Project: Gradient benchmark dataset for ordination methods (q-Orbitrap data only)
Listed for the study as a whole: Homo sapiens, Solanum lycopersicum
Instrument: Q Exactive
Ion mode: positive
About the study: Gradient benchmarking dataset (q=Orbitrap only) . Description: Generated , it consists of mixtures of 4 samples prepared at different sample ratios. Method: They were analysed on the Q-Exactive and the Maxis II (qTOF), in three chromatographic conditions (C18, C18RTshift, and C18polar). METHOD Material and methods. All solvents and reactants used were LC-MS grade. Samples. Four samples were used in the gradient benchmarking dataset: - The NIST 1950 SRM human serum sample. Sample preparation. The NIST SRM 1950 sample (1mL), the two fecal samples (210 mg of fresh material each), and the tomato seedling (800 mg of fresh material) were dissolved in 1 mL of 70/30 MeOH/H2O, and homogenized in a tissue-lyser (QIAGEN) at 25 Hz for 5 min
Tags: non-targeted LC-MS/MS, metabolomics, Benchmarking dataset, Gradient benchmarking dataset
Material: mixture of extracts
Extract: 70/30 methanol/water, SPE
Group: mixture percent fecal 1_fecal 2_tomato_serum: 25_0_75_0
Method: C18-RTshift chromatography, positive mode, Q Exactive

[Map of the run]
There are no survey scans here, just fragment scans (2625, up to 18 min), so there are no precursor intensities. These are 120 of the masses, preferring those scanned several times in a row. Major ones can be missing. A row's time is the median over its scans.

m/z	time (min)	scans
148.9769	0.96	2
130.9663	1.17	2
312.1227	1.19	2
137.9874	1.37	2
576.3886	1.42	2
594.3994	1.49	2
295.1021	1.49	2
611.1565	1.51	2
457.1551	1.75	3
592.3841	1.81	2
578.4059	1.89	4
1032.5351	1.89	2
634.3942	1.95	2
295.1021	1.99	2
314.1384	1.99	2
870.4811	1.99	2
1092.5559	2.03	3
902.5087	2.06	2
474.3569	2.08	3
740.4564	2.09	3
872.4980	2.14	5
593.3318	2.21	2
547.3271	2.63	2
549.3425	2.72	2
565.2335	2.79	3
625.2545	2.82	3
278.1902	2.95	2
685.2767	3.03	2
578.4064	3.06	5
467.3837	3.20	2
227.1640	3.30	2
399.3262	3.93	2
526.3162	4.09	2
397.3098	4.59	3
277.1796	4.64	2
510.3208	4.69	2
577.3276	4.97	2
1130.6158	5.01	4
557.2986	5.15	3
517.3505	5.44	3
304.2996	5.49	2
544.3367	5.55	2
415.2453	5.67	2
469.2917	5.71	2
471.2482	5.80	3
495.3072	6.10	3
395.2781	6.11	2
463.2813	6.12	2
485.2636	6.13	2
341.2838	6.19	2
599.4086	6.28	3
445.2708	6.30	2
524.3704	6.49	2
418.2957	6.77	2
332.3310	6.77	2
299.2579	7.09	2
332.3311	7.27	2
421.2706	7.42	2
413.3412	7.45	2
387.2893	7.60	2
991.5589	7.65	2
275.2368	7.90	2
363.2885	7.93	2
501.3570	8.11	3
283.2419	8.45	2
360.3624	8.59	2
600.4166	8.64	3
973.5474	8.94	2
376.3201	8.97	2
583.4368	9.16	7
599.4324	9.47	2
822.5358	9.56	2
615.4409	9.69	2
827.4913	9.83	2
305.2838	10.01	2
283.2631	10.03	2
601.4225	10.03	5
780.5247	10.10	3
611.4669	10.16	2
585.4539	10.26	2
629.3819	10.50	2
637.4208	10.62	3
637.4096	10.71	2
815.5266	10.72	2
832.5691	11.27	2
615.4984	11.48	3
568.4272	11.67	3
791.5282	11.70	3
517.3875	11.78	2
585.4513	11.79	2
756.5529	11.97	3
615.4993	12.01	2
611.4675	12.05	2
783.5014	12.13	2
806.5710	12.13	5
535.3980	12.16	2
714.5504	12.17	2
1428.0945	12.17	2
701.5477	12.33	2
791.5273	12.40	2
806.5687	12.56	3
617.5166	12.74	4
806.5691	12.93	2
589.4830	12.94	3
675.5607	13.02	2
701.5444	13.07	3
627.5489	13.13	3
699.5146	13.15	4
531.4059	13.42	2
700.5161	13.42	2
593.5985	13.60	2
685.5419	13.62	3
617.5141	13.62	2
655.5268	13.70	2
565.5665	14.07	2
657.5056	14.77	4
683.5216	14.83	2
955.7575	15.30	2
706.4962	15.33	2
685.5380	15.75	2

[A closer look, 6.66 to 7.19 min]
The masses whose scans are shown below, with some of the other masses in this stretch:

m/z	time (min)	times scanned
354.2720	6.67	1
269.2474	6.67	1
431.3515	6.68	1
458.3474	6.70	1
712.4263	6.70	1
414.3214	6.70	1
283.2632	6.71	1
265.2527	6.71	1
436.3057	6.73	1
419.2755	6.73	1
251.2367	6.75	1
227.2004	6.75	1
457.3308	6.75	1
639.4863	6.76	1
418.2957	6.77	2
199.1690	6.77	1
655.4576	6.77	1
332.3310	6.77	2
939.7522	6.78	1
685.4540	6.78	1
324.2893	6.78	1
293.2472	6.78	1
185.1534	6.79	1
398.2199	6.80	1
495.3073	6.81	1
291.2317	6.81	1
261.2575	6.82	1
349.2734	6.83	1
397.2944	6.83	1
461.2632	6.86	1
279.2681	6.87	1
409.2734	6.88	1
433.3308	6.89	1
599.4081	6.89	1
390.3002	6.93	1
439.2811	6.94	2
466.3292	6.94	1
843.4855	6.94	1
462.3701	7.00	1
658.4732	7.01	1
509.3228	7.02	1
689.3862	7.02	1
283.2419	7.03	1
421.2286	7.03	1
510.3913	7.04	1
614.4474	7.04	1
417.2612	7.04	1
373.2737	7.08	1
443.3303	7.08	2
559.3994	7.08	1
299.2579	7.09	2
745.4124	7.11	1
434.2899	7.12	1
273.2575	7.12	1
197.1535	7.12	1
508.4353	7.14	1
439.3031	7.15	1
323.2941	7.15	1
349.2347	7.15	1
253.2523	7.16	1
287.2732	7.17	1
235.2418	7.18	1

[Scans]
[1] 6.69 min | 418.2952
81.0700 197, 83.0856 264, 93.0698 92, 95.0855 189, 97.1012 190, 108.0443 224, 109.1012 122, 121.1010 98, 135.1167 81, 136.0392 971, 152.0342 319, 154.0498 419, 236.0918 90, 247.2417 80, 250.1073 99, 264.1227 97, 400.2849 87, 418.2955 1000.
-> Composition C25H40NO4+; not identified further. Confidence 1.00. Class: Benzene and substituted derivatives.
Annotated peaks: 418.2955: C25H40NO4+ precursor; 400.2849: C25H38NO3+ loss of H2O; 264.1227: C14H18NO4+; 250.1073: C13H16NO4+; 247.2417: C18H31+; 236.0918: C12H14NO4+; 154.0498: C7H8NO3+; 152.0342: C7H6NO3+; 136.0392: C7H6NO2+; 109.1012: C8H13+; 108.0443: C6H6NO+; 97.1012: C7H13+; 95.0855: C7H11+; 93.0698: C7H9+; 83.0856: C6H11+; 81.0700: C6H9+

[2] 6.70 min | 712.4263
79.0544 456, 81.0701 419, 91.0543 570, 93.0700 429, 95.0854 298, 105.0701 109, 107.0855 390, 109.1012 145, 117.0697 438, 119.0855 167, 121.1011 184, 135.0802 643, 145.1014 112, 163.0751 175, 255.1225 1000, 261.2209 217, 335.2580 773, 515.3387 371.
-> Composition C37H62NO12+; not identified further. Confidence 0.95.
Annotated peaks: 515.3387: C34H45NO3+•; 335.2580: C21H35O3+; 261.2209: C18H29O+; 255.1225: C13H19O5+; 163.0751: C10H11O2+; 145.1014: C11H13+; 135.0802: C9H11O+; 119.0855: C9H11+; 117.0697: C9H9+; 109.1012: C8H13+; 107.0855: C8H11+; 105.0701: C8H9+; 95.0854: C7H11+; 93.0700: C7H9+; 91.0543: C7H7+; 81.0701: C6H9+; 79.0544: C6H7+

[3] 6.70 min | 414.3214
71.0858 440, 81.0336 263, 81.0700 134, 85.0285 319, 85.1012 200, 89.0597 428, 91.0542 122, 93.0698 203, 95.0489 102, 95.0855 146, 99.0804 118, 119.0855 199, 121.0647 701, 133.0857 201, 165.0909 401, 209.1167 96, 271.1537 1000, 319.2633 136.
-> Likely formula C23H40O5 ([M+NH4]+, ion C23H44NO5+). Confidence 0.93.
Annotated peaks: 319.2633: C21H35O2+; 271.1537: C14H23O5+; 209.1167: C12H17O3+; 165.0909: C10H13O2+; 121.0647: C8H9O+; 119.0855: C9H11+; 99.0804: C6H11O+; 95.0855: C7H11+; 95.0489: C6H7O+; 93.0698: C7H9+; 91.0542: C7H7+; 85.1012: C6H13+; 85.0285: C4H5O2+; 81.0700: C6H9+; 81.0336: C5H5O+; 71.0858: C5H11+

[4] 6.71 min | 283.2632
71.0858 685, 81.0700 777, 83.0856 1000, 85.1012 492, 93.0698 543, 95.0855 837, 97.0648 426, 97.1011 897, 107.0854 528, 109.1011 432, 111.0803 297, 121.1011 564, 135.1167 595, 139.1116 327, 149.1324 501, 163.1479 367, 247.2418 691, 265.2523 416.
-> Tentative: FA 18:1 (C18H34O2, [M+H]+). Double-bond position and branching are not determined. Belongs to fatty acid.
Annotated peaks: 265.2523: C18H33O+ loss of H2O; 247.2418: C18H31+ loss of 2 H2O; 149.1324: C11H17+; 139.1116: C9H15O+; 111.0803: C7H11O+; 109.1011: C8H13+; 107.0854: C8H11+; 97.1011: C7H13+; 97.0648: C6H9O+; 95.0855: C7H11+; 93.0698: C7H9+; 85.1012: C6H13+; 83.0856: C6H11+; 81.0700: C6H9+; 71.0858: C5H11+

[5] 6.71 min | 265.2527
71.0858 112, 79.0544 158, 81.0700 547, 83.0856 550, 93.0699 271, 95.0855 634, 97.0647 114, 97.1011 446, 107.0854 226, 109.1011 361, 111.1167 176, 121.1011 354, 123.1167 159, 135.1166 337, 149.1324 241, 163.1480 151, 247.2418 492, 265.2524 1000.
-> Appears at about the same time as scan 4, and the two masses fit one molecule, C18H34O2, as [M+H]+ there and [M+H-H2O]+ here. That would make the ion C18H33O+.
Annotated peaks: 265.2524: C18H33O+ precursor; 247.2418: C18H31+ loss of H2O; 163.1480: C12H19+; 149.1324: C11H17+; 111.1167: C8H15+; 109.1011: C8H13+; 107.0854: C8H11+; 97.1011: C7H13+; 97.0647: C6H9O+; 95.0855: C7H11+; 93.0699: C7H9+; 83.0856: C6H11+; 81.0700: C6H9+; 79.0544: C6H7+; 71.0858: C5H11+

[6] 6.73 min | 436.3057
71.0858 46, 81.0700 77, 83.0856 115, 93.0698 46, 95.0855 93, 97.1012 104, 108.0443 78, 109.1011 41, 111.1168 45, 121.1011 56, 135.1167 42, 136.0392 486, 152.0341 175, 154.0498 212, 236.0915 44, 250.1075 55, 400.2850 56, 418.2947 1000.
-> Composition C25H42NO5+; not identified further. Confidence 1.00. Class: Benzene and substituted derivatives.
Annotated peaks: 418.2947: C25H40NO4+ loss of H2O; 400.2850: C25H38NO3+ loss of 2 H2O; 250.1075: C13H16NO4+; 236.0915: C12H14NO4+; 154.0498: C7H8NO3+; 152.0341: C7H6NO3+; 136.0392: C7H6NO2+; 111.1168: C8H15+; 109.1011: C8H13+; 108.0443: C6H6NO+; 97.1012: C7H13+; 95.0855: C7H11+; 93.0698: C7H9+; 83.0856: C6H11+; 81.0700: C6H9+; 71.0858: C5H11+

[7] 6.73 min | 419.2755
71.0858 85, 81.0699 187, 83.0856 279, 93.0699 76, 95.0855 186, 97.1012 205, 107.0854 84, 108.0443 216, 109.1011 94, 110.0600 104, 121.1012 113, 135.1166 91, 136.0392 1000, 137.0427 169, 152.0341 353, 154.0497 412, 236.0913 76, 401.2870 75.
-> Appears at about the same time as scan 3, and together they fit one molecule, C23H40O5, as [M+NH4]+ there and [M+Na]+ here. The ion is then C23H40NaO5+.

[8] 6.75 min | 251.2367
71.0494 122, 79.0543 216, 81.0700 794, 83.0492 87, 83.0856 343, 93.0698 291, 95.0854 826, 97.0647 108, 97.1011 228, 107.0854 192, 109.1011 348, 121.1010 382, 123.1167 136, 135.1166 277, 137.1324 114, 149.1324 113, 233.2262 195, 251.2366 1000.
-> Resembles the [M+H-H2O]+ spectrum of FA 16:1 (m/z 237.2213); the precursor differs by +CH2. 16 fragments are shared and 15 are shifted. That gives C17H31O+. Most simply one more CH2 (methylated form or homolog), position undetermined. The formula is firmer than the structure.
Annotated peaks: 251.2366: C17H31O+ precursor; 233.2262: C17H29+ loss of H2O; 149.1324: C11H17+; 137.1324: C10H17+; 109.1011: C8H13+; 107.0854: C8H11+; 97.1011: C7H13+; 97.0647: C6H9O+; 95.0854: C7H11+; 93.0698: C7H9+; 83.0856: C6H11+; 83.0492: C5H7O+; 81.0700: C6H9+; 79.0543: C6H7+; 71.0494: C4H7O+

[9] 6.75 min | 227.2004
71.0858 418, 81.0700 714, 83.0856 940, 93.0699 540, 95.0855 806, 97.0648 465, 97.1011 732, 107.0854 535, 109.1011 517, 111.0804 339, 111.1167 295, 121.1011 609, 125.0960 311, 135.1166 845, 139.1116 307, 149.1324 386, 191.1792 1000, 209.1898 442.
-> Likely formula C14H26O2 ([M+H]+, ion C14H27O2+). Confidence 0.95.
Chance of each structure: delta-Tetradecalactone, CCCCCCCCCC1CCCC(=O)O1 as [M+H]+ (14%); gamma-Tetradecalactone, CCCCCCCCCCC1CCC(=O)O1 as [M+H]+ (7%); hydroxytetradecanoate, CCCCCCCCCCCC(O)CC(=O)O as [M+H-H2O]+ (6%); none of these (73%)
Annotated peaks: 209.1898: C14H25O+ loss of H2O; 191.1792: C14H23+ loss of 2 H2O; 149.1324: C11H17+; 139.1116: C9H15O+ loss of C5H12O; 125.0960: C8H13O+; 111.1167: C8H15+; 111.0804: C7H11O+; 109.1011: C8H13+; 107.0854: C8H11+; 97.1011: C7H13+; 97.0648: C6H9O+; 95.0855: C7H11+; 93.0699: C7H9+; 83.0856: C6H11+; 81.0700: C6H9+; 71.0858: C5H11+

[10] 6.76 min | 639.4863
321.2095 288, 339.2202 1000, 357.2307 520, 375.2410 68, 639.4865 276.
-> Candidate ion formulas, none certain: C36H68N2O5P+ 0.10.

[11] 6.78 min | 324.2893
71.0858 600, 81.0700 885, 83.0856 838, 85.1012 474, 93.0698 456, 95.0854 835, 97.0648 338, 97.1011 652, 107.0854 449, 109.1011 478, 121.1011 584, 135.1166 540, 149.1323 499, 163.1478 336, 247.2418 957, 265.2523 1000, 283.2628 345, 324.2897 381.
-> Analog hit: FA 18:1 amide | [M+H]+ | delta +42.0106 | +C2H2O. 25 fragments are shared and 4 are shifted. Likely C20H37NO2, observed as [M+H]+. Treat the relationship as a lead only.
Annotated peaks: 324.2897: C20H38NO2+ precursor; 265.2523: C18H33O+ loss of C2H5NO; 247.2418: C18H31+ loss of C2H7NO2; 163.1478: C12H19+; 149.1323: C11H17+; 109.1011: C8H13+; 107.0854: C8H11+; 97.1011: C7H13+; 97.0648: C6H9O+; 95.0854: C7H11+; 93.0698: C7H9+; 85.1012: C6H13+; 83.0856: C6H11+; 81.0700: C6H9+; 71.0858: C5H11+

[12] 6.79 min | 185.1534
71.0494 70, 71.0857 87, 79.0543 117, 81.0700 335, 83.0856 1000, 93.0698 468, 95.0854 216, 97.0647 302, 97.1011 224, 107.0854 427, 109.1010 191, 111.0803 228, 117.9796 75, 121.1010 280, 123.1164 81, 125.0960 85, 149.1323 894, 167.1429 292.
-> [M+H]+ of delta-Undecalactone (C11H20O2); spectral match. CCCCCCC1CCCC(=O)O1 The spectrum does not separate it from gamma-Undecalactone (CCCCCCCC1CCC(=O)O1). Compound class: Lactones.
Annotated peaks: 167.1429: C11H19O+ loss of H2O; 149.1323: C11H17+ loss of 2 H2O; 125.0960: C8H13O+ loss of C3H8O; 111.0803: C7H11O+ loss of C4H10O; 109.1010: C8H13+ loss of C3H8O2; 107.0854: C8H11+; 97.0647: C6H9O+ loss of C5H12O; 95.0854: C7H11+ loss of C4H10O2; 93.0698: C7H9+; 83.0856: C6H11+; 81.0700: C6H9+

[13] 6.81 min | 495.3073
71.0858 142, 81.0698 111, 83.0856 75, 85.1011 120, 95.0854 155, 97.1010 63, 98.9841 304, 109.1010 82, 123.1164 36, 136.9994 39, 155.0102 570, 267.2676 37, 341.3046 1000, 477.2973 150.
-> Composition C24H48O8P+; not identified further. Confidence 0.93. Class: Glycerophospholipids.
Annotated peaks: 477.2973: C24H46O7P+ loss of H2O; 341.3046: C21H41O3+; 155.0102: C3H8O5P+; 109.1010: C8H13+; 98.9841: H4O4P+; 97.1010: C7H13+; 95.0854: C7H11+; 85.1011: C6H13+; 83.0856: C6H11+; 81.0698: C6H9+; 71.0858: C5H11+

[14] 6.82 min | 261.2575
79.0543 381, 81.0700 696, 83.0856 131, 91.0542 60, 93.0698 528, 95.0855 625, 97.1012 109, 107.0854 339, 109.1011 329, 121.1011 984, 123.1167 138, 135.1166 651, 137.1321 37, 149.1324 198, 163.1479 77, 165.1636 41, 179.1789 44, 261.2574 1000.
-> Composition C19H33+; not identified further. Confidence 1.00.
Annotated peaks: 261.2574: C19H33+ precursor; 179.1789: C13H23+ loss of C6H10; 165.1636: C12H21+ loss of C7H12; 163.1479: C12H19+ loss of C7H14; 149.1324: C11H17+; 109.1011: C8H13+; 107.0854: C8H11+; 97.1012: C7H13+; 95.0855: C7H11+; 93.0698: C7H9+; 91.0542: C7H7+; 83.0856: C6H11+; 81.0700: C6H9+; 79.0543: C6H7+

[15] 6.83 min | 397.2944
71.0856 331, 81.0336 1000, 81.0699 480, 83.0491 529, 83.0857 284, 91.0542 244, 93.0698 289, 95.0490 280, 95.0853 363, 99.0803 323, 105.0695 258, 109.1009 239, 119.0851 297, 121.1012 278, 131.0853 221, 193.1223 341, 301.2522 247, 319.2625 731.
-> Best ion formula, uncertain: C23H41O5+. Confidence 0.82.
Annotated peaks: 319.2625: C21H35O2+ loss of C2H6O3; 301.2522: C21H33O+; 193.1223: C12H17O2+; 131.0853: C10H11+; 119.0851: C9H11+; 109.1009: C8H13+; 105.0695: C8H9+; 99.0803: C6H11O+; 95.0853: C7H11+; 95.0490: C6H7O+; 93.0698: C7H9+; 91.0542: C7H7+; 83.0857: C6H11+; 83.0491: C5H7O+; 81.0699: C6H9+; 81.0336: C5H5O+; 71.0856: C5H11+

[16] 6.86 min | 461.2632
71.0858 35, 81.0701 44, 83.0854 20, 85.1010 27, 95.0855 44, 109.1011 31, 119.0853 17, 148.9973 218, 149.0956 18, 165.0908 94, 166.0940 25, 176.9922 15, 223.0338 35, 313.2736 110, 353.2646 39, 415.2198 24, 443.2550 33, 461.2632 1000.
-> [M+Na]+ of C21H43O7P; a weak lead is CCCCCCCCCCCCCCCC(=O)OCC(O)COP(=O)(O)OCC or something close to it. Confidence 0.51. Class: Glycerophospholipids.
Chance of each structure for C21H43O7P [M+Na]+: CCCCCCCCCCCCCCCC(=O)OCC(O)COP(=O)(O)OCC (21%); CCCCCCCCCCCCCCCC(=O)OCC(O)COP(=O)(OC)OC (21%); none of these (58%)
Annotated peaks: 461.2632: C21H43NaO7P+ precursor; 313.2736: C19H37O3+; 223.0338: C5H13NaO6P+; 176.9922: C3H7NaO5P+; 165.0908: C10H13O2+; 149.0956: C10H13O+; 148.9973: C2H7NaO4P+; 119.0853: C9H11+; 109.1011: C8H13+; 95.0855: C7H11+; 85.1010: C6H13+; 83.0854: C6H11+; 81.0701: C6H9+; 71.0858: C5H11+

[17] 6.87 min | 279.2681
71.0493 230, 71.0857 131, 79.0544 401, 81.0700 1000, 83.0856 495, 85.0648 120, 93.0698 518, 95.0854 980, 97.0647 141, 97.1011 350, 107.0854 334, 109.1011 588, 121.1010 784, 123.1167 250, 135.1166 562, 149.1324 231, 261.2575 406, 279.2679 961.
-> Composition C19H35O+; not identified further. Confidence 1.00.
Annotated peaks: 279.2679: C19H35O+ precursor; 261.2575: C19H33+ loss of H2O; 149.1324: C11H17+; 109.1011: C8H13+; 107.0854: C8H11+; 97.1011: C7H13+; 97.0647: C6H9O+; 95.0854: C7H11+; 93.0698: C7H9+; 85.0648: C5H9O+; 83.0856: C6H11+; 81.0700: C6H9+; 79.0544: C6H7+; 71.0857: C5H11+; 71.0493: C4H7O+

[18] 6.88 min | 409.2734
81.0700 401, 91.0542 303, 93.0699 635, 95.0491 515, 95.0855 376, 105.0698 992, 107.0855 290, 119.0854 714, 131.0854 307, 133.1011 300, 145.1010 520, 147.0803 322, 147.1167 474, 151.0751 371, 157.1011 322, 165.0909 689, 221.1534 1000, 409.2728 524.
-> Likely formula C27H36O3 ([M+H]+, ion C27H37O3+). Confidence 0.82. Class: Prenol lipids.
Chance of each structure for C27H36O3 [M+H]+: Apo-10'-violaxanthal, CC(C=CC=O)=CC=CC=C(C)C=CC=C(C)C=CC12OC1(C)CC(O)CC2(C)C (14%); CC(C=CC=O)=CC=CC=C(C)C=CC=C(C)C1C=C2C(C)(C)CC(O)CC2(C)O1 (in silico) (5%); CC(=O)CCCC(C)(C)C(=O)C=CC(C)=CC=CC(C)=CC=CC=C(C)C=CC=O (3%); none of these (78%)
Annotated peaks: 409.2728: C27H37O3+ precursor; 221.1534: C14H21O2+; 165.0909: C10H13O2+; 157.1011: C12H13+; 151.0751: C9H11O2+; 147.0803: C10H11O+; 145.1010: C11H13+; 131.0854: C10H11+; 119.0854: C9H11+; 107.0855: C8H11+; 105.0698: C8H9+; 95.0855: C7H11+; 95.0491: C6H7O+; 93.0699: C7H9+; 91.0542: C7H7+; 81.0700: C6H9+

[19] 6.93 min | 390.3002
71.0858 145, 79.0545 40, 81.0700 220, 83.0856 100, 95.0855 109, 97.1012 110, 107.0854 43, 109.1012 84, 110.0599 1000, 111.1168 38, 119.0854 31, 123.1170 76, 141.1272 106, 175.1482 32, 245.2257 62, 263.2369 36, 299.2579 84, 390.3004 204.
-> Likely formula C24H39NO3 ([M+H]+, ion C24H40NO3+). Confidence 0.99.
Annotated peaks: 390.3004: C24H40NO3+ precursor; 299.2579: C18H35O3+ loss of C6H5N; 245.2257: C18H29+; 141.1272: C9H17O+; 110.0599: C6H8NO+; 109.1012: C8H13+; 107.0854: C8H11+; 97.1012: C7H13+; 95.0855: C7H11+; 83.0856: C6H11+; 81.0700: C6H9+; 79.0545: C6H7+; 71.0858: C5H11+

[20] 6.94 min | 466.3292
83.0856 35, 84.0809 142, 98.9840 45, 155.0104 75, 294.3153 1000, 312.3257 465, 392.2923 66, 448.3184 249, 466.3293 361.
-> Likely formula C23H48NO6P ([M+H]+, ion C23H49NO6P+). Confidence 0.96.
Annotated peaks: 466.3293: C23H49NO6P+ precursor; 448.3184: C23H47NO5P+ loss of H2O; 392.2923: C20H43NO4P+ loss of C3H6O2; 312.3257: C20H42NO+; 294.3153: C20H40N+; 155.0104: C3H8O5P+; 98.9840: H4O4P+; 84.0809: C5H10N+

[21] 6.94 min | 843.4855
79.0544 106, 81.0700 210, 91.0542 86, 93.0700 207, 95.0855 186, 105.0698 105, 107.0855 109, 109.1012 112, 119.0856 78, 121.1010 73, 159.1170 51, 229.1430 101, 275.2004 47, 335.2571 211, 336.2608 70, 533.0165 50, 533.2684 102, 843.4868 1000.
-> Fragments with one fitting formula: 159.1170 C12H15+, 119.0856 C9H11+, 109.1012 C8H13+, 107.0855 C8H11+, 105.0698 C8H9+, 95.0855 C7H11+, 93.0700 C7H9+, 91.0542 C7H7+, 81.0700 C6H9+, 79.0544 C6H7+.

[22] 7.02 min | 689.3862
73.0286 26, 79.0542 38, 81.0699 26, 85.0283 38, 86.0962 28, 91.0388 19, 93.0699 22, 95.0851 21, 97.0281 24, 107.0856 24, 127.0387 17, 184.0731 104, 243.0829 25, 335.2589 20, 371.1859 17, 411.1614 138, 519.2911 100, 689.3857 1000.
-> Fragments with one fitting formula: 127.0387 C6H7O3+, 107.0856 C8H11+, 97.0281 C5H5O2+, 95.0851 C7H11+, 93.0699 C7H9+, 91.0388 C3H7O3+, 86.0962 C5H12N+, 85.0283 C4H5O2+, 81.0699 C6H9+, 79.0542 C6H7+, 73.0286 C3H5O2+.

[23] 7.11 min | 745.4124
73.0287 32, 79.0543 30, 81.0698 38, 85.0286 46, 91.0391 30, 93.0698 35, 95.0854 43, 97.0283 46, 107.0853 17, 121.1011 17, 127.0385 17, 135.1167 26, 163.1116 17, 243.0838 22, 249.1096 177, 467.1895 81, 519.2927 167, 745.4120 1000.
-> Likely formula C39H62O12 ([M+Na]+, ion C39H62NaO12+). Confidence 0.75.
Annotated peaks: 745.4120: C39H62NaO12+ precursor; 519.2927: C27H44NaO8+; 249.1096: C12H18NaO4+; 243.0838: C9H16NaO6+; 163.1116: C11H15O+; 127.0385: C6H7O3+; 107.0853: C8H11+; 97.0283: C5H5O2+; 95.0854: C7H11+; 93.0698: C7H9+; 91.0391: C3H7O3+; 85.0286: C4H5O2+; 81.0698: C6H9+; 79.0543: C6H7+; 73.0287: C3H5O2+

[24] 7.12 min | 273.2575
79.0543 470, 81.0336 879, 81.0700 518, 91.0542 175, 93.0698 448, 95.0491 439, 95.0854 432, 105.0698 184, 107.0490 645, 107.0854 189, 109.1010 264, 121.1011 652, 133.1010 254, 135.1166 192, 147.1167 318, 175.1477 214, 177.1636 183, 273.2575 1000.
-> Composition C20H33+; not identified further. Confidence 0.98.
Annotated peaks: 273.2575: C20H33+ precursor; 177.1636: C13H21+ loss of C7H12; 175.1477: C13H19+ loss of C7H14; 109.1010: C8H13+; 107.0854: C8H11+; 105.0698: C8H9+; 95.0854: C7H11+; 93.0698: C7H9+; 91.0542: C7H7+; 81.0700: C6H9+; 79.0543: C6H7+

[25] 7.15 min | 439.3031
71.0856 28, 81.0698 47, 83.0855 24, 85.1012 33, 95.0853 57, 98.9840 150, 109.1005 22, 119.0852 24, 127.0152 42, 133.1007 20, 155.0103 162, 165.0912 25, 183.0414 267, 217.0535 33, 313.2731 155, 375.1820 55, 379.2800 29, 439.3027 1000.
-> Candidate ion formulas, none certain: C23H44NaO6+ 0.10. Fragments with one fitting formula: 165.0912 C10H13O2+, 119.0852 C9H11+, 95.0853 C7H11+, 85.1012 C6H13+, 83.0855 C6H11+, 81.0698 C6H9+, 71.0856 C5H11+.

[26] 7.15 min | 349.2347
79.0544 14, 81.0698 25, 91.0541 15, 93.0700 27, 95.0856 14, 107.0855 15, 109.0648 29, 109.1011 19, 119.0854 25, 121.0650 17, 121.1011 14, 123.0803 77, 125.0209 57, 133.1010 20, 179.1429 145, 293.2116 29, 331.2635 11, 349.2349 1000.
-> Best ion formula, uncertain: C19H34NaO4+. Confidence 0.52.
Annotated peaks: 349.2349: C19H34NaO4+ precursor; 293.2116: C18H29O3+; 179.1429: C12H19O+; 125.0209: C4H6NaO3+; 123.0803: C8H11O+; 121.0650: C8H9O+; 119.0854: C9H11+; 109.1011: C8H13+; 109.0648: C7H9O+; 107.0855: C8H11+; 95.0856: C7H11+; 93.0700: C7H9+; 91.0541: C7H7+; 81.0698: C6H9+; 79.0544: C6H7+

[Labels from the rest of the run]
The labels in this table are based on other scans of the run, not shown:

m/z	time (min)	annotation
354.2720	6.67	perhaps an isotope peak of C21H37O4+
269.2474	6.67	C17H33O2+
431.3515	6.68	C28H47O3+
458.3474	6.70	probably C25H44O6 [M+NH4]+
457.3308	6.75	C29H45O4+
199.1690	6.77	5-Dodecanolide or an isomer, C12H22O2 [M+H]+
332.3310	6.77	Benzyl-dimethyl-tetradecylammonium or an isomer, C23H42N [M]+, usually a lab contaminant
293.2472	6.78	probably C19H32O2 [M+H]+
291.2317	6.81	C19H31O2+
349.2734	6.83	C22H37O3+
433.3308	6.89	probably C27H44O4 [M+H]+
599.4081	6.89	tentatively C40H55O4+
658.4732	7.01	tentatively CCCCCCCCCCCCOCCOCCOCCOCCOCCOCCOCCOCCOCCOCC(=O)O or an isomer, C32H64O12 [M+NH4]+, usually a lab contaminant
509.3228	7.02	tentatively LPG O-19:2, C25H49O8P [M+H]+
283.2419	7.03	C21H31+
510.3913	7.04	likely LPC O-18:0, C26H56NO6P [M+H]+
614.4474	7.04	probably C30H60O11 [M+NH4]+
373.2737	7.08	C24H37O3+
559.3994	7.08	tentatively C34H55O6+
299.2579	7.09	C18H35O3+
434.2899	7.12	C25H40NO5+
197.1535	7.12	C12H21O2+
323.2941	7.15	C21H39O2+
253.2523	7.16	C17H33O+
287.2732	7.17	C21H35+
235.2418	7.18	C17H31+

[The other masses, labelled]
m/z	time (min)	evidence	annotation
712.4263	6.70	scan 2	C37H62NO12+
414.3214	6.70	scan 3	probably C23H40O5 [M+NH4]+
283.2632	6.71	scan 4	tentatively FA 18:1 or an isomer, C18H34O2 [M+H]+
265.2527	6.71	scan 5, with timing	probably [M+H-H2O]+ of the molecule that gives 283.2632 (tentatively FA 18:1 or an isomer)
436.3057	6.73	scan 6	C25H42NO5+
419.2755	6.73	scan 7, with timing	probably [M+Na]+ of the molecule that gives 414.3214 (C23H40O5)
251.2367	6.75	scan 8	C17H31O+
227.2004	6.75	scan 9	probably C14H26O2 [M+H]+
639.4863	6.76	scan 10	unassigned
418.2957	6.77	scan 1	C25H40NO4+
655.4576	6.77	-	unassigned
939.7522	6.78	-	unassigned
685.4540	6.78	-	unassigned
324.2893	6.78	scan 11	probably C20H37NO2 [M+H]+
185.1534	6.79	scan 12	putatively delta-Undecalactone or an isomer, C11H20O2 [M+H]+
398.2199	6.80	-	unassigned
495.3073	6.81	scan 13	C24H48O8P+
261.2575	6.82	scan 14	C19H33+
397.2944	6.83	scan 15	tentatively C23H41O5+
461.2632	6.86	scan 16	tentatively CCCCCCCCCCCCCCCC(=O)OCC(O)COP(=O)(O)OCC or an isomer, C21H43O7P [M+Na]+
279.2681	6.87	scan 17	C19H35O+
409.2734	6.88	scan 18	probably C27H36O3 [M+H]+
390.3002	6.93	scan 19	probably C24H39NO3 [M+H]+
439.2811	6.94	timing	probably [M+H]+ of the molecule that gives 461.2632 (tentatively CCCCCCCCCCCCCCCC(=O)OCC(O)COP(=O)(O)OCC or an isomer)
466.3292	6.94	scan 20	probably C23H48NO6P [M+H]+
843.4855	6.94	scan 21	unassigned
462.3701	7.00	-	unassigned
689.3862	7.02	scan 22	unassigned
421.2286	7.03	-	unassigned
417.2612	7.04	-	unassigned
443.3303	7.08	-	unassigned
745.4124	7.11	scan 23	probably C39H62O12 [M+Na]+
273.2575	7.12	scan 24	C20H33+
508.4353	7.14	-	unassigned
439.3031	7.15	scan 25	unassigned
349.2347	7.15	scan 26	tentatively C19H34NaO4+

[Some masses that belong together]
- At 6.70 min, 2 masses probably come from one molecule, C23H40O5: 414.3214 [M+NH4]+ and 419.2755 [M+Na]+.
- At 6.71 min, 2 masses probably come from one molecule, tentatively FA 18:1 or an isomer (C18H34O2): 283.2632 [M+H]+ and 265.2527 [M+H-H2O]+.
- At 6.86 min, 2 masses probably come from one molecule, tentatively CCCCCCCCCCCCCCCC(=O)OCC(O)COP(=O)(O)OCC or an isomer (C21H43O7P): 461.2632 [M+Na]+ and 439.2811 [M+H]+.